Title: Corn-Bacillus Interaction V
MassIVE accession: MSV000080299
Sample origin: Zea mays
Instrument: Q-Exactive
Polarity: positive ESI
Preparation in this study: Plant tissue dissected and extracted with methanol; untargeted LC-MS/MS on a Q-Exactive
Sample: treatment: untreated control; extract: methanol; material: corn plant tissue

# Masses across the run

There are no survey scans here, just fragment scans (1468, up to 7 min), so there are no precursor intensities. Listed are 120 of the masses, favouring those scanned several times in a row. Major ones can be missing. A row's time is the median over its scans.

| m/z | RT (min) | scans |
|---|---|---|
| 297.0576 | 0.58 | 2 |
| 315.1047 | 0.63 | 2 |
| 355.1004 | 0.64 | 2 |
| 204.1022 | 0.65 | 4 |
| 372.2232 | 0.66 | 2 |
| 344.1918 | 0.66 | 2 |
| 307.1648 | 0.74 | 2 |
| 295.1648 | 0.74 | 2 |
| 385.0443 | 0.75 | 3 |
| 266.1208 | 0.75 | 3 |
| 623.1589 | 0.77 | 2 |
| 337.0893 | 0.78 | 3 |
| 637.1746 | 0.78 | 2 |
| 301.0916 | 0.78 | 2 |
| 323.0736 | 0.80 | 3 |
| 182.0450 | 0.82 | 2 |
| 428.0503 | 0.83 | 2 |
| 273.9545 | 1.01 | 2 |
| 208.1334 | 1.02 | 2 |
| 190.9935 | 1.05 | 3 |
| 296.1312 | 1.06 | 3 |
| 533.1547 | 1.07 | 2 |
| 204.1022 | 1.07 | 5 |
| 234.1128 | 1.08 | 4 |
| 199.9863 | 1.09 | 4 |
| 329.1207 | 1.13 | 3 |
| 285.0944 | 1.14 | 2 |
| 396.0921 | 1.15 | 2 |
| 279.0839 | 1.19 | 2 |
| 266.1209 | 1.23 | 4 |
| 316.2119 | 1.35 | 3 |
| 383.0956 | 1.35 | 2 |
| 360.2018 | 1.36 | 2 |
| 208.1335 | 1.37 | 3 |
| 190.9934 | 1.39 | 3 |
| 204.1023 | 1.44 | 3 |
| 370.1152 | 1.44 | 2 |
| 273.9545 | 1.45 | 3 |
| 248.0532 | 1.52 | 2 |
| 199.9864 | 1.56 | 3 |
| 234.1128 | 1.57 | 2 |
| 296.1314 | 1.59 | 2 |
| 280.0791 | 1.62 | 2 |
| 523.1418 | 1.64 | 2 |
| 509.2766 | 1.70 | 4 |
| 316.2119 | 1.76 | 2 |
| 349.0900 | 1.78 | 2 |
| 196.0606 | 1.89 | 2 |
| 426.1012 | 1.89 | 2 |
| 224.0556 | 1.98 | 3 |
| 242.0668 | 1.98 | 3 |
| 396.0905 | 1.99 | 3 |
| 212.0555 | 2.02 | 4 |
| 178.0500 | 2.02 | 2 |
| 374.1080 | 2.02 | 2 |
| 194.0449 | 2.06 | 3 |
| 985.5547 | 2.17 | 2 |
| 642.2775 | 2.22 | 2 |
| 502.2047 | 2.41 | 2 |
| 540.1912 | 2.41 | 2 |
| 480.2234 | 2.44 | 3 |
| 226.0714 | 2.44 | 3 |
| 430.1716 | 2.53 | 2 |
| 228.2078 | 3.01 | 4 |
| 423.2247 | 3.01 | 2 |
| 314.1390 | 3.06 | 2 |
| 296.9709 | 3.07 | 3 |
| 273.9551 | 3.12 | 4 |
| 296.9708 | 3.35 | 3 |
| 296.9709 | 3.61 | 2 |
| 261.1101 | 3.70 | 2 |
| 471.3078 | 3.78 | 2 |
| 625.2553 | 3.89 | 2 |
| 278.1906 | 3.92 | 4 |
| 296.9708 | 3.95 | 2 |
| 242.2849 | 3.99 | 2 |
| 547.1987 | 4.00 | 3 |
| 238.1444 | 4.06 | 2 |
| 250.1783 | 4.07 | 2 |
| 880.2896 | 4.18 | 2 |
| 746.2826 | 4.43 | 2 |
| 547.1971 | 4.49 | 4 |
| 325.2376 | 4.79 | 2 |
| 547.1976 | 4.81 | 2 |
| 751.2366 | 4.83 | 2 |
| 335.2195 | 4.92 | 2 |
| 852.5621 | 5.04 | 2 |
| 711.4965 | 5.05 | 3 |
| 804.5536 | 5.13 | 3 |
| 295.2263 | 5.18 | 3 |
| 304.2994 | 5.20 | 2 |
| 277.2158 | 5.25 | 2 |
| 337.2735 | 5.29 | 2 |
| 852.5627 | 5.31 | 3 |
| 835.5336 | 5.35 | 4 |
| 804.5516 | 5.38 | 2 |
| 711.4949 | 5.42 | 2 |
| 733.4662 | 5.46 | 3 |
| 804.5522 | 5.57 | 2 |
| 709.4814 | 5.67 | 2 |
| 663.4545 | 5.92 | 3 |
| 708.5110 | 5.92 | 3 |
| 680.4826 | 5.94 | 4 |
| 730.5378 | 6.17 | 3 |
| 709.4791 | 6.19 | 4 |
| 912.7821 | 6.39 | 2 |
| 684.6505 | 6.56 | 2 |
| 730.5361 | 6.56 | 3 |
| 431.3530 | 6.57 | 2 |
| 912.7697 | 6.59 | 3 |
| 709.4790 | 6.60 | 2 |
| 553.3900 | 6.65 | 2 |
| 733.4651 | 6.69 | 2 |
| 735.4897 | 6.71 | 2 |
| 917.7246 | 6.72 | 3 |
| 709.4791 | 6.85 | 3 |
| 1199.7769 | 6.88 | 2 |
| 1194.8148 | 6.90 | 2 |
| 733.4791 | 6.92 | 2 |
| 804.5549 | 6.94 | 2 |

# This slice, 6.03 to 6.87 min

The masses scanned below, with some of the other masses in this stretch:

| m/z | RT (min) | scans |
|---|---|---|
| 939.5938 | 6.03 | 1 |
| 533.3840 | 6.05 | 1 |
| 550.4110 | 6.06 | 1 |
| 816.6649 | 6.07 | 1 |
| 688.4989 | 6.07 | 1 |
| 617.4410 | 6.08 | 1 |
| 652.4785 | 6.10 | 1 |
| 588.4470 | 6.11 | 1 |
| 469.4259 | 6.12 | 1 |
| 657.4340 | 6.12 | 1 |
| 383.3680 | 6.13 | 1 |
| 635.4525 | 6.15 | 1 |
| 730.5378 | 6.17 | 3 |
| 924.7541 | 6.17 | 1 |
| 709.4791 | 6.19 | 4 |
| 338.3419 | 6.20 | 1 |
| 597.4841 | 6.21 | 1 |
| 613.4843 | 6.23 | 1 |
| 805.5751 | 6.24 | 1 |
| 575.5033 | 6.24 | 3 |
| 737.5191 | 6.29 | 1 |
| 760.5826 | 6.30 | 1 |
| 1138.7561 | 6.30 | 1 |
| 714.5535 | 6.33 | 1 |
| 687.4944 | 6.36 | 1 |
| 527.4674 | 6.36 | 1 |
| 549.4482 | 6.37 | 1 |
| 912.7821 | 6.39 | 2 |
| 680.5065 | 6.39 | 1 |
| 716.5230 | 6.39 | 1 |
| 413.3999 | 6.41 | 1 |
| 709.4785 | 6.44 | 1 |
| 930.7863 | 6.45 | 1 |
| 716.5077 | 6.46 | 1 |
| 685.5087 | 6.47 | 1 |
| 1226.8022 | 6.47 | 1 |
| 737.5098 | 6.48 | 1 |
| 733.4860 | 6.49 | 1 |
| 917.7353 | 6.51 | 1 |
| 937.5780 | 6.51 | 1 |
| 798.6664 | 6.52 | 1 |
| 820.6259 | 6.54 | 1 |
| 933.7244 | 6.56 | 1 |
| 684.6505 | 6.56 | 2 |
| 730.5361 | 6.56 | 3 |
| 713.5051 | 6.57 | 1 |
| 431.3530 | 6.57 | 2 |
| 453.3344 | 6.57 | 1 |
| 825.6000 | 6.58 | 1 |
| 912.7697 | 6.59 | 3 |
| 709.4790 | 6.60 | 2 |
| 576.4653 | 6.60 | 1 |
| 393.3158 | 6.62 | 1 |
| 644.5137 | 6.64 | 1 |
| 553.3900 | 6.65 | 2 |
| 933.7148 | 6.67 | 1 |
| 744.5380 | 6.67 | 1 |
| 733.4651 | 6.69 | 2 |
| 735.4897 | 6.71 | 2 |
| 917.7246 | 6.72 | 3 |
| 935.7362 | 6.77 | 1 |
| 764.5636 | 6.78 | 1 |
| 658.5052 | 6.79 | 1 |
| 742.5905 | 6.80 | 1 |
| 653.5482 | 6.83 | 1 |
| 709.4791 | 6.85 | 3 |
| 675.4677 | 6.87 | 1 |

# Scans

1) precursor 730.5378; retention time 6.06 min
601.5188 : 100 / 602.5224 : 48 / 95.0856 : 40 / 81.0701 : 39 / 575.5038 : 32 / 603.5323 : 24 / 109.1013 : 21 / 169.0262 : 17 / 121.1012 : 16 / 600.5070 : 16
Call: Composition C40H77NO8P+; not identified further.
Annotated peaks: 601.5188 C39H69O4+; 575.5038 C37H67O4+ (loss of C3H10NO4P); 169.0262 C4H10O5P+; 121.1012 C9H13+; 109.1013 C8H13+; 95.0856 C7H11+; 81.0701 C6H9+

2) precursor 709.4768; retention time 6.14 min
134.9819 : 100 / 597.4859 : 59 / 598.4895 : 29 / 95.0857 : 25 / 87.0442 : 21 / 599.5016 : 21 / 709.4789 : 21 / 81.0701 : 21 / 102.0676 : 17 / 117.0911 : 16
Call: Ion C38H71NaO8P+, likely [M+Na]+ of C38H71O8P; structure open. Likely class: Glycerophospholipids.
Annotated peaks: 709.4789 C38H71NaO8P+ precursor; 599.5016 C37H68NaO4+ (loss of CH3O4P); 134.9819 CH5NaO4P+; 117.0911 C6H13O2+; 95.0857 C7H11+; 87.0442 C4H7O2+; 81.0701 C6H9+
Chance of each structure for C38H71O8P [M+Na]+: CCCCCC=CCC=CCCCCCCCC(=O)OC(COC(=O)CCCCCCCCCCCCCCC)COP(=O)(O)OC: 21%; CCCC=CCC=CCCCCCCCC(=O)OC(COC(=O)CCCCCCCCCCCCCCCCC)COP(=O)(O)OC: 4%; CCCCCC=CCC=CCCCCCCCCCC(=O)OC(COC(=O)CCCCCCCCCCCCC)COP(=O)(O)OC: 3%; CCCCCCC=CCC=CCCCCCCCC(=O)OC(COC(=O)CCCCCCCCCCCCCC)COP(=O)(O)OC: 3%; none of these: 69%

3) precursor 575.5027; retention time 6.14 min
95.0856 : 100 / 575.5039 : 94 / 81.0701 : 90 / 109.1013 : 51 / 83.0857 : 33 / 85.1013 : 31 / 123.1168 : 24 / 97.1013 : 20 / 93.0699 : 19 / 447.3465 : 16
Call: Best ion formula, uncertain: C37H67O4+. This spectrum alone may not be enough to confirm it.
Annotated peaks: 575.5039 C37H67O4+ precursor; 447.3465 C28H47O4+ (loss of C9H20); 123.1168 C9H15+; 109.1013 C8H13+; 97.1013 C7H13+; 95.0856 C7H11+; 93.0699 C7H9+; 85.1013 C6H13+; 83.0857 C6H11+; 81.0701 C6H9+

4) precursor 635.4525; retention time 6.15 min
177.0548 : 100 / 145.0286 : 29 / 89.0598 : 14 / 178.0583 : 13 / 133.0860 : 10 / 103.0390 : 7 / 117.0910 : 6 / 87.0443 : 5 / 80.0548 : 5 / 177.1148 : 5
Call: [M+H]+ of C37H62O8; a weak lead is COc1cc(C=CC(=O)OCCCCCCCCCCCCCCCCCCCCCCCC(=O)OCC(O)CO)ccc1O or something close to it.
Annotated peaks: 177.0548 C10H9O3+; 145.0286 C9H5O2+; 117.0910 C6H13O2+; 103.0390 C4H7O3+; 87.0443 C4H7O2+
Chance of each structure for C37H62O8 [M+H]+: COc1cc(C=CC(=O)OCCCCCCCCCCCCCCCCCCCCCCCC(=O)OCC(O)CO)ccc1O: 24%; COc1cc(C=CC(=O)OCC(O)COC(=O)CCCCCCCCCCCCCCCCCCCCCCCO)ccc1O (in silico): 3%; none of these: 73%

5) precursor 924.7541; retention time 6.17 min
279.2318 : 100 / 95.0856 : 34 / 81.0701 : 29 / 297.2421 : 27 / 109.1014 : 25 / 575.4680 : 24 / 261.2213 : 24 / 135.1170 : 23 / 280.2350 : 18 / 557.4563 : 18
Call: Best ion formula, uncertain: C54H102NO10+.
Annotated peaks: 575.4680 C36H63O5+; 297.2421 C18H33O3+; 279.2318 C18H31O2+; 261.2213 C18H29O+; 135.1170 C10H15+; 109.1014 C8H13+; 95.0856 C7H11+; 81.0701 C6H9+

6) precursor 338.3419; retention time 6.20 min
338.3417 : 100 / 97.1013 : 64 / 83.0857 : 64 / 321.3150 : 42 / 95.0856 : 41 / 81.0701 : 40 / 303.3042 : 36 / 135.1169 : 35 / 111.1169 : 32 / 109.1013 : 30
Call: Ion C22H44NO+, likely [M+H]+ of C22H43NO; structure open.
Annotated peaks: 338.3417 C22H44NO+ precursor; 321.3150 C22H41O+ (loss of NH3); 303.3042 C22H39+ (loss of H2O + NH3); 135.1169 C10H15+; 111.1169 C8H15+; 109.1013 C8H13+; 97.1013 C7H13+; 95.0856 C7H11+; 83.0857 C6H11+; 81.0701 C6H9+

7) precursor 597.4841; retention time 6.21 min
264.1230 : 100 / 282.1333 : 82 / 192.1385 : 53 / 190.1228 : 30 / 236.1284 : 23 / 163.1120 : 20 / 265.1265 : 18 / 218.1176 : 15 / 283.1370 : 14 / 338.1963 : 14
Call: Small ions: 163.1120 C11H15O+.

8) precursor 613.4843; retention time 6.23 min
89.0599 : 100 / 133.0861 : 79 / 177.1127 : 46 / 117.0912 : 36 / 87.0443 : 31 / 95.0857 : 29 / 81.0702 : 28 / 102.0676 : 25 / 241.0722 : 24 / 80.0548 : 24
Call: Best ion formula, uncertain: C39H65O5+.
Annotated peaks: 117.0912 C6H13O2+; 95.0857 C7H11+; 87.0443 C4H7O2+; 81.0702 C6H9+

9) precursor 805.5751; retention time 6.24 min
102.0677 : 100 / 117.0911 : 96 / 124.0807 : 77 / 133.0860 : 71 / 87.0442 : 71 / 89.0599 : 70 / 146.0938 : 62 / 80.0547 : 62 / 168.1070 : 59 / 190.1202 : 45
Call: Small ions: 133.0860 C6H13O3+, 117.0911 C6H13O2+, 89.0599 C4H9O2+, 87.0442 C4H7O2+. Often a marker: 133.0860 (polyethylene glycol unit), 89.0599 (polyethylene glycol unit); isomers are possible.

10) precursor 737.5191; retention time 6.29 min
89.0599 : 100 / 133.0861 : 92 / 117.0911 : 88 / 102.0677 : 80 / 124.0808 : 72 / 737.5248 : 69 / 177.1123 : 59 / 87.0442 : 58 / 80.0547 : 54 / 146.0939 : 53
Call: Small ions: 133.0861 C6H13O3+, 117.0911 C6H13O2+, 89.0599 C4H9O2+, 87.0442 C4H7O2+. Often a marker: 133.0861 (polyethylene glycol unit), 89.0599 (polyethylene glycol unit); isomers are possible.

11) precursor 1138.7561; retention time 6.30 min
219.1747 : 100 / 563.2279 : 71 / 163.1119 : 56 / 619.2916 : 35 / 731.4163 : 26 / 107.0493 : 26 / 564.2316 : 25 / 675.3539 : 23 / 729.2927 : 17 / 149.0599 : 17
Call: Best ion formula, uncertain: C69H104NO12+.
Annotated peaks: 731.4163 C44H59O9+; 729.2927 C41H45O12+; 675.3539 C40H51O9+; 219.1747 C15H23O+; 163.1119 C11H15O+; 149.0599 C9H9O2+; 107.0493 C7H7O+
Chance of each structure for C69H100O12 [M+NH4]+: CC(C)(C)c1cc(CCC(=O)OC(OC(=O)CCc2cc(C(C)(C)C)c(O)c(C(C)(C)C)c2)(OC(=O)CCc2cc(C(C)(C)C)c(O)c(C(C)(C)C)c2)OC(=O)CCc2cc(C(C)(C)C)c(O)c(C(C)(C)C)c2)cc(C(C)(C)C)c1O: 11%; CC(C)(C)c1cc(CCC(=O)OCC(COC(=O)CCc2cc(C(C)(C)C)c(O)c(C(C)(C)C)c2)(COC(=O)CCc2cc(C(C)(C)C)c(O)c(C(C)(C)C)c2)COC(=O)CCc2cc(C(C)(C)C)c(O)c(C(C)(C)C)c2)ccc1O: 9%; none of these: 80%

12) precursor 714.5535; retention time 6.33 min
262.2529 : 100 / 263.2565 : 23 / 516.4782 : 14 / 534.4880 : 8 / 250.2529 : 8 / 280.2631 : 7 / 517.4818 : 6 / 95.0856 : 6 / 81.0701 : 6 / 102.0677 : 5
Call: Tentatively the lipid HexCer 34:2;O3 (C40H75NO9, [M+H]+).
Annotated peaks: 534.4880 C34H64NO3+ (loss of C6H12O6); 516.4782 C34H62NO2+ (loss of C6H14O7); 280.2631 C18H34NO+; 262.2529 C18H32N+; 250.2529 C17H32N+; 95.0856 C7H11+; 81.0701 C6H9+

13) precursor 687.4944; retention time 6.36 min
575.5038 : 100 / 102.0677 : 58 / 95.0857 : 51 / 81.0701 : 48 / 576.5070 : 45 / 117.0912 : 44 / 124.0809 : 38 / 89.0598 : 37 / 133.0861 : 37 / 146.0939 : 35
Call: Ion C38H72O8P+, likely [M+H]+ of C38H71O8P; structure open. A better scan would help confirm this.
Annotated peaks: 575.5038 C37H67O4+ (loss of CH5O4P); 117.0912 C6H13O2+; 95.0857 C7H11+; 81.0701 C6H9+
Chance of each structure for C38H71O8P [M+H]+: CCCCCC=CCC=CCCCCCCCC(=O)OC(COC(=O)CCCCCCCCCCCCCCC)COP(=O)(O)OC: 15%; CCCCCCCC=CCCCCCCCC(=O)OCC(COP(=O)(O)OC)OC(=O)CCCCCCCC=CCCCCCCC: 3%; none of these: 82%

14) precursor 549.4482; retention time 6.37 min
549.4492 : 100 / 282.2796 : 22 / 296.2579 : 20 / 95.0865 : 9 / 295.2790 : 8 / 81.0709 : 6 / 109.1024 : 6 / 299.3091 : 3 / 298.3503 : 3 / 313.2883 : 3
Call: Composition C32H62NaO5+; not identified further. A better scan would help confirm this.

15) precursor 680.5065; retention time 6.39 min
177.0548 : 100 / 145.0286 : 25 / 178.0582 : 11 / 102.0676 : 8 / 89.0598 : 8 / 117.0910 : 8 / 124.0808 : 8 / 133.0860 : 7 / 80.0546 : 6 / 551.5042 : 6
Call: Small ions: 133.0860 C6H13O3+, 117.0910 C6H13O2+, 89.0598 C4H9O2+.

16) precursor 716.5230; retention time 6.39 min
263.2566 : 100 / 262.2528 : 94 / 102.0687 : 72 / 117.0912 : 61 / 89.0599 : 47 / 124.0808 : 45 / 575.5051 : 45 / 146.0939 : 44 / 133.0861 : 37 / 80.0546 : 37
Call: Lipid: PE 34:2 (C39H74NO8P, [M+H]+).
Annotated peaks: 575.5051 C37H67O4+ (loss of C2H8NO4P); 262.2528 C18H32N+; 117.0912 C6H13O2+

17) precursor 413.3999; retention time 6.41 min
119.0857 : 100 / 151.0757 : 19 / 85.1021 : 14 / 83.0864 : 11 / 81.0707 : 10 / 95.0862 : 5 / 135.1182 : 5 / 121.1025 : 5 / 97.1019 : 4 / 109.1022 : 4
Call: Ranked ion formulas (unconfirmed): C26H53O3+, score 0.60. If right, neutral C26H52O3, [M+H]+. Assuming C26H53O3+: peaks explained: 119.0857 C9H11+, 109.1022 C8H13+, 97.1019 C7H13+, 95.0862 C7H11+, 85.1021 C6H13+, 83.0864 C6H11+, 81.0707 C6H9+.

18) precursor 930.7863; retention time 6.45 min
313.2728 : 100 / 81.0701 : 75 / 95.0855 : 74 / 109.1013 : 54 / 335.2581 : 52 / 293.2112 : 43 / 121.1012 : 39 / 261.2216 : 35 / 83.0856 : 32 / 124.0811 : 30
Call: Small ions: 121.1012 C9H13+, 109.1013 C8H13+, 95.0855 C7H11+, 83.0856 C6H11+, 81.0701 C6H9+.

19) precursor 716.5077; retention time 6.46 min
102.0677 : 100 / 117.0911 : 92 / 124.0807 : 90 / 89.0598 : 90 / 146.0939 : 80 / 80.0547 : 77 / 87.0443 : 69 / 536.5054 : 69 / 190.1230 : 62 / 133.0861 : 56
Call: Best ion formula, uncertain: C40H71NNaO8+. This ion alone may not settle the call.
Annotated peaks: 536.5054 C34H66NO3+ (loss of C6H5NaO5); 190.1230 C12H16NO+; 146.0939 C8H13NNa+; 117.0911 C6H13O2+; 87.0443 C4H7O2+

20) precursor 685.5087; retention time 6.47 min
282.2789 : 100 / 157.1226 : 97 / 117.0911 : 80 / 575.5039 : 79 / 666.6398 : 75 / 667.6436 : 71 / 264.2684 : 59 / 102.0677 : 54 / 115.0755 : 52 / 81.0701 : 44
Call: Small ions: 157.1226 C9H17O2+, 117.0911 C6H13O2+, 115.0755 C6H11O2+, 81.0701 C6H9+.

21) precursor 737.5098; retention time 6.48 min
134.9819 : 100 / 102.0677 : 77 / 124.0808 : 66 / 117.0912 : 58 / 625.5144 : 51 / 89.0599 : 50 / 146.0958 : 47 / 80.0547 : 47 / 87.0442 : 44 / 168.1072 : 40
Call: Best ion formula, uncertain: C40H75NaO8P+. This ion alone may not settle the call.
Annotated peaks: 134.9819 CH5NaO4P+; 117.0912 C6H13O2+; 87.0442 C4H7O2+

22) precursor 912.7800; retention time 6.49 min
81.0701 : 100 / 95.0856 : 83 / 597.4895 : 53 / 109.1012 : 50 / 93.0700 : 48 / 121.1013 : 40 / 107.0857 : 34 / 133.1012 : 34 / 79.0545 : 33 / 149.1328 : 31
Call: Small ions: 149.1328 C11H17+, 133.1012 C10H13+, 121.1013 C9H13+, 109.1012 C8H13+, 107.0857 C8H11+, 95.0856 C7H11+, 93.0700 C7H9+, 81.0701 C6H9+, 79.0545 C6H7+.

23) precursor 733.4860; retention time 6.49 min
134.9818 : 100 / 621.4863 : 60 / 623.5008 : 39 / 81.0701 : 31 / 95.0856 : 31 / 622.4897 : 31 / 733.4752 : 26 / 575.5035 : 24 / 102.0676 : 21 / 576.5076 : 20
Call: Small ions: 95.0856 C7H11+, 81.0701 C6H9+.

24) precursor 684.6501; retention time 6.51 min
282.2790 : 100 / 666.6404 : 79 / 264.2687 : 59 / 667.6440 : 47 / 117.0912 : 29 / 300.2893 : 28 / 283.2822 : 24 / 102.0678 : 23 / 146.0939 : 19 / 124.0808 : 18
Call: Ion C42H86NO5+, likely [M+H]+ of C42H85NO5; structure open.
Annotated peaks: 666.6404 C42H84NO4+ (loss of H2O); 300.2893 C18H38NO2+; 282.2790 C18H36NO+; 264.2687 C18H34N+; 117.0912 C6H13O2+

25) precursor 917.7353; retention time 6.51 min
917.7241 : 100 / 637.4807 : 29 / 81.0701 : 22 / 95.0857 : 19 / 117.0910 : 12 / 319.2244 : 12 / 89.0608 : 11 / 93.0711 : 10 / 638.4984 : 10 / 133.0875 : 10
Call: Small ions: 117.0910 C6H13O2+, 95.0857 C7H11+, 81.0701 C6H9+.

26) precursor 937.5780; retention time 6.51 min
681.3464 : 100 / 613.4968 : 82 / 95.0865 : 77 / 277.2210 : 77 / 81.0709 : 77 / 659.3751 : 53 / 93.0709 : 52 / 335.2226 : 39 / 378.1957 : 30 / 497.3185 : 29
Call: Best ion formula, uncertain: C49H87NaO13P+. Likely class: Glycerophospholipids.
Annotated peaks: 335.2226 C20H31O4+; 95.0865 C7H11+; 93.0709 C7H9+; 81.0709 C6H9+

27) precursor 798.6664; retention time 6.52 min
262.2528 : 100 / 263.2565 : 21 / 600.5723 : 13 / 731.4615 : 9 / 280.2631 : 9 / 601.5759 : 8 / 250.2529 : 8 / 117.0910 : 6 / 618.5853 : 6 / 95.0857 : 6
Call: Small ions: 117.0910 C6H13O2+, 95.0857 C7H11+.

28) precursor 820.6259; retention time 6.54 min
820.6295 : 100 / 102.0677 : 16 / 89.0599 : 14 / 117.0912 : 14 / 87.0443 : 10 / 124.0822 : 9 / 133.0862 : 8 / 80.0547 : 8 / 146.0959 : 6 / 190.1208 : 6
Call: Probably HexCer 40:2;O3, C46H87NO9, as [M+Na]+. This ion alone may not settle the call.
Annotated peaks: 820.6295 C46H87NNaO9+ precursor; 190.1208 C10H17NNaO+; 146.0959 C10H12N+; 117.0912 C6H13O2+; 87.0443 C4H7O2+

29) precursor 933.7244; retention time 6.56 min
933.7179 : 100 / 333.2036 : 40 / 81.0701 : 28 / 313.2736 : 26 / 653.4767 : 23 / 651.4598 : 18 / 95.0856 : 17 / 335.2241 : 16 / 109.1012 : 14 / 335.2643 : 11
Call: Small ions: 109.1012 C8H13+, 95.0856 C7H11+, 81.0701 C6H9+.

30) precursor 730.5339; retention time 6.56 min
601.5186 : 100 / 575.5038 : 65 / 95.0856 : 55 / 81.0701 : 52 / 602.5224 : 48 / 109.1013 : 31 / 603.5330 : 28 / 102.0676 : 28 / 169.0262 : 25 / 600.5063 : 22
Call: Small ions: 109.1013 C8H13+, 95.0856 C7H11+, 81.0701 C6H9+.

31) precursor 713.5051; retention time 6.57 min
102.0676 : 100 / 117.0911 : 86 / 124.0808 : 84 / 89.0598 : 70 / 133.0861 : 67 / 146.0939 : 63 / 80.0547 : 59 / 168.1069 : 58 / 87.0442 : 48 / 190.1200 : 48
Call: Small ions: 133.0861 C6H13O3+, 117.0911 C6H13O2+, 89.0598 C4H9O2+, 87.0442 C4H7O2+. Often a marker: 133.0861 (polyethylene glycol unit), 89.0598 (polyethylene glycol unit); isomers are possible.

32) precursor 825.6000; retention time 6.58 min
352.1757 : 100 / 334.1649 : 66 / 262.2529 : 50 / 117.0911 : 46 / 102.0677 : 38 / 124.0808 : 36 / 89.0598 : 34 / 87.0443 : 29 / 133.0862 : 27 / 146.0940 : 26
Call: Small ions: 133.0862 C6H13O3+, 117.0911 C6H13O2+, 89.0598 C4H9O2+, 87.0443 C4H7O2+. Often a marker: 133.0862 (polyethylene glycol unit), 89.0598 (polyethylene glycol unit); isomers are possible.

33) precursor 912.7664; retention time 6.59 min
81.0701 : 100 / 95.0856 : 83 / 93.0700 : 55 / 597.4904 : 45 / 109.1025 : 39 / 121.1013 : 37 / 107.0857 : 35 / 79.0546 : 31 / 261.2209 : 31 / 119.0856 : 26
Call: Composition C57H102NO7+; not identified further. A better scan would help confirm this.
Annotated peaks: 261.2209 C18H29O+; 121.1013 C9H13+; 119.0856 C9H11+; 107.0857 C8H11+; 95.0856 C7H11+; 93.0700 C7H9+; 81.0701 C6H9+; 79.0546 C6H7+

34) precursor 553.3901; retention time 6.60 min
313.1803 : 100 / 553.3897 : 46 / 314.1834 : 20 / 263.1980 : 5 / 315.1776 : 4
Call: Ion C30H58NaO5S+, likely [M+Na]+ of C30H58O5S; structure open.
Annotated peaks: 553.3897 C30H58NaO5S+ precursor; 313.1803 C15H30NaO3S+; 263.1980 C15H28NaO2+
Chance of each structure for C30H58O5S [M+Na]+: Didodecyl 3,3'-sulphinylbispropionate, CCCCCCCCCCCCOC(=O)CC[S+]([O-])CCC(=O)OCCCCCCCCCCCC: 37%; none of these: 63%

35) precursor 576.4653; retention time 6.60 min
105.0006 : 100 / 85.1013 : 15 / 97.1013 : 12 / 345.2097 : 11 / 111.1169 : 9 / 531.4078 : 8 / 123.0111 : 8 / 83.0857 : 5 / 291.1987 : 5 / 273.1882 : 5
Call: Ion C32H66NO5S+, likely [M+NH4]+ of C32H62O5S; structure open.
Annotated peaks: 531.4078 C30H59O5S+ (loss of C2H7N); 291.1987 C15H31O3S+; 273.1882 C15H29O2S+; 123.0111 C3H7O3S+; 111.1169 C8H15+; 105.0006 C3H5O2S+; 97.1013 C7H13+; 85.1013 C6H13+; 83.0857 C6H11+
Chance of each structure for C32H62O5S [M+NH4]+: CCCCCCCCCCCCCCOC(=O)CCS(=O)CCC(=O)OCCCCCCCCCCCC (in silico): 19%; none of these: 81%

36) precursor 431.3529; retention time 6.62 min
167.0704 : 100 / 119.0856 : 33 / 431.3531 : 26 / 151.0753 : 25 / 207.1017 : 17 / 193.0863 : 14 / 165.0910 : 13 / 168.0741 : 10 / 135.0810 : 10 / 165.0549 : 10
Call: Composition C28H47O3+; not identified further.
Annotated peaks: 431.3531 C28H47O3+ precursor; 207.1017 C12H15O3+; 193.0863 C11H13O3+; 167.0704 C9H11O3+; 165.0910 C10H13O2+; 165.0549 C9H9O3+; 151.0753 C9H11O2+; 135.0810 C9H11O+; 119.0856 C9H11+
Chance of each structure for C28H46O3 [M+H]+: CC(=CCC1=C(O)C(C)=C(C)C(=O)C1=O)CCCC(C)CCCC(C)CCCC(C)C: 12%; CC1=C(C)C2=C(CCC(C)(CCCC(C)CCCC(C)CCCC(C)C)O2)C(=O)C1=O: 3%; Cc1c(O)cc2c(c1C)OC(C)(CCCC(C)CCCC(C)CCCC(C)C)CC2=O: 3%; none of these: 82%

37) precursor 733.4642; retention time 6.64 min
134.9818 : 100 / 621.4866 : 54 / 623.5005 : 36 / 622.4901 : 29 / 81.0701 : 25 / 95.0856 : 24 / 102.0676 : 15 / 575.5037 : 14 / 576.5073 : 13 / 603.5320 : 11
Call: Small ions: 95.0856 C7H11+, 81.0701 C6H9+.

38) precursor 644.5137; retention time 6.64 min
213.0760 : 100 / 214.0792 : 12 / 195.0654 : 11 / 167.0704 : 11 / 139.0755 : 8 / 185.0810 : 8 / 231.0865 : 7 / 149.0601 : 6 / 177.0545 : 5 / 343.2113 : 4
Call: Small ions: 167.0704 C9H11O3+, 139.0755 C8H11O2+.

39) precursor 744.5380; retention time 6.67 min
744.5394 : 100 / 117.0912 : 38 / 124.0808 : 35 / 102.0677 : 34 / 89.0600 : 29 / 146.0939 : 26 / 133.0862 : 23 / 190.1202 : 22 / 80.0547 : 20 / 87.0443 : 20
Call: Small ions: 133.0862 C6H13O3+, 117.0912 C6H13O2+, 89.0600 C4H9O2+, 87.0443 C4H7O2+. Often a marker: 133.0862 (polyethylene glycol unit), 89.0600 (polyethylene glycol unit); isomers are possible.

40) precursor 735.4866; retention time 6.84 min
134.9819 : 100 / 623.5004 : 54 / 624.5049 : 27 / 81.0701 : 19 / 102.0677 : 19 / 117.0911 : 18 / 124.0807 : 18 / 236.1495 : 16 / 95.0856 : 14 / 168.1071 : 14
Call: Small ions: 117.0911 C6H13O2+, 95.0856 C7H11+, 81.0701 C6H9+.

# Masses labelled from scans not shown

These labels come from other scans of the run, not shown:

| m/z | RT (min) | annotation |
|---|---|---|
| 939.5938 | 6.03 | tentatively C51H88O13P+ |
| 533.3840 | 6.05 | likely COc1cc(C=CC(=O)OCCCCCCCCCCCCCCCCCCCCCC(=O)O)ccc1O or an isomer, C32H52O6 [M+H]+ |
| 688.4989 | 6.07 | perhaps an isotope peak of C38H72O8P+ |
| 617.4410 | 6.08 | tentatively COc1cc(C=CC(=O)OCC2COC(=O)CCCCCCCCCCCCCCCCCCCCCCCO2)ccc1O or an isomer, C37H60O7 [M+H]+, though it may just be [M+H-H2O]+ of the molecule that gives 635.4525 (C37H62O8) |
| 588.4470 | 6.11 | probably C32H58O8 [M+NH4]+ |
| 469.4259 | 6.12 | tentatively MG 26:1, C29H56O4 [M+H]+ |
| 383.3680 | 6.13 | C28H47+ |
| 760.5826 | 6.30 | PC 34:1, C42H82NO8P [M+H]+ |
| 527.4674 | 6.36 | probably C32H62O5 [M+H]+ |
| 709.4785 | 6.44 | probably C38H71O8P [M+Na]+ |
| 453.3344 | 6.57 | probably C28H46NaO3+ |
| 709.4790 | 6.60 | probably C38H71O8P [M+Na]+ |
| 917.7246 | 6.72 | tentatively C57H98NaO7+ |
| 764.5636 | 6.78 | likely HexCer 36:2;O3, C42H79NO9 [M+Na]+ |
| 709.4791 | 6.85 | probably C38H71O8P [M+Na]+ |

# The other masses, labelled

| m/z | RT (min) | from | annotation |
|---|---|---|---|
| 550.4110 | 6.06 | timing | probably [M+NH4]+ of the molecule that gives 533.3840 (C32H52O6) |
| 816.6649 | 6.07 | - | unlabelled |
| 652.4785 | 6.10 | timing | probably [M+NH4]+ of the molecule that gives 635.4525 (C37H62O8) |
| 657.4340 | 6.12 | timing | probably [M+Na]+ of the molecule that gives 635.4525 (C37H62O8) |
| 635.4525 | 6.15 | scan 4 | tentatively COc1cc(C=CC(=O)OCCCCCCCCCCCCCCCCCCCCCCCC(=O)OCC(O)CO)ccc1O or an isomer, C37H62O8 [M+H]+ |
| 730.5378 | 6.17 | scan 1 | C40H77NO8P+ |
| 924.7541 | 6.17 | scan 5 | tentatively C54H102NO10+ |
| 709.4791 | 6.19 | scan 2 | probably C38H71O8P [M+Na]+ |
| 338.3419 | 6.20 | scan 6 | probably C22H43NO [M+H]+ |
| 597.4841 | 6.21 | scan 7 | unlabelled |
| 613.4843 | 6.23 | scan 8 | tentatively C39H65O5+ |
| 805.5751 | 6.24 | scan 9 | unlabelled |
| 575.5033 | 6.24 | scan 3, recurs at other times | tentatively C37H67O4+ (perhaps background, or a peak's tail) |
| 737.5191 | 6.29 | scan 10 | unlabelled |
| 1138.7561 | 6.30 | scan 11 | tentatively C69H104NO12+ |
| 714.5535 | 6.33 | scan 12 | tentatively HexCer 34:2;O3, C40H75NO9 [M+H]+ |
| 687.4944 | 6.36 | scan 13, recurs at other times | probably C38H71O8P [M+H]+ (perhaps background, or a peak's tail) |
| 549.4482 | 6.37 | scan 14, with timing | probably [M+Na]+ of the molecule that gives 527.4674 (C32H62O5) |
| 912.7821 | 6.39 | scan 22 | unlabelled |
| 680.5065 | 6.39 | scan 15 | unlabelled |
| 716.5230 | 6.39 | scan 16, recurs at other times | PE 34:2, C39H74NO8P [M+H]+ (perhaps background, or a peak's tail) |
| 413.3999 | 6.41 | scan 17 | unlabelled |
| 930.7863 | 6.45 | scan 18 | unlabelled |
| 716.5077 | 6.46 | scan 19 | tentatively C40H71NNaO8+ |
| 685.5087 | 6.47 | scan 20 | unlabelled |
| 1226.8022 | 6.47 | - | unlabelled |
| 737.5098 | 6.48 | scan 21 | tentatively C40H75NaO8P+ |
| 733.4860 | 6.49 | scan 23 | unlabelled |
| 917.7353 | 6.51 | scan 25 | unlabelled |
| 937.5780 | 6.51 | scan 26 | tentatively C49H87NaO13P+ |
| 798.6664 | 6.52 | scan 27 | unlabelled |
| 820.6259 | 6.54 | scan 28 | likely HexCer 40:2;O3, C46H87NO9 [M+Na]+ |
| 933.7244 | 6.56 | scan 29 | unlabelled |
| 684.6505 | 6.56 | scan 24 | probably C42H85NO5 [M+H]+ |
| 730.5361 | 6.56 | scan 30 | unlabelled |
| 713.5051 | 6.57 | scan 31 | unlabelled |
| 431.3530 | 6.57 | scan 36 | C28H47O3+ |
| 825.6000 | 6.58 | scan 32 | unlabelled |
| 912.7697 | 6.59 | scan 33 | probably C57H102NO7+ |
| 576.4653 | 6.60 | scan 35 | probably C32H62O5S [M+NH4]+ |
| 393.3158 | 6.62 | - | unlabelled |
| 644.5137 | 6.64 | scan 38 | unlabelled |
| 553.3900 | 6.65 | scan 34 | probably C30H58O5S [M+Na]+ |
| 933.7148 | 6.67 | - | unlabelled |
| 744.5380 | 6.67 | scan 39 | unlabelled |
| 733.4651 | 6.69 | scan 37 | unlabelled |
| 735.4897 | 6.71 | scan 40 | unlabelled |
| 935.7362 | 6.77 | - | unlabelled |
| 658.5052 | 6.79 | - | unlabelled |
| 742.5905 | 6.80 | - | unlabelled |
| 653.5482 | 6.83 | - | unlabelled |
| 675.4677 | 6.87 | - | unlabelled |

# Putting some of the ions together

- At 6.05 min, 2 masses probably come from one molecule, likely COc1cc(C=CC(=O)OCCCCCCCCCCCCCCCCCCCCCC(=O)O)ccc1O or an isomer (C32H52O6): 533.3840 [M+H]+ and 550.4110 [M+NH4]+.
- At 6.15 min, 3 masses probably come from one molecule, tentatively COc1cc(C=CC(=O)OCCCCCCCCCCCCCCCCCCCCCCCC(=O)OCC(O)CO)ccc1O or an isomer (C37H62O8): 635.4525 [M+H]+, 657.4340 [M+Na]+ and 652.4785 [M+NH4]+.
- At 6.36 min, 2 masses probably come from one molecule, C32H62O5: 527.4674 [M+H]+ and 549.4482 [M+Na]+.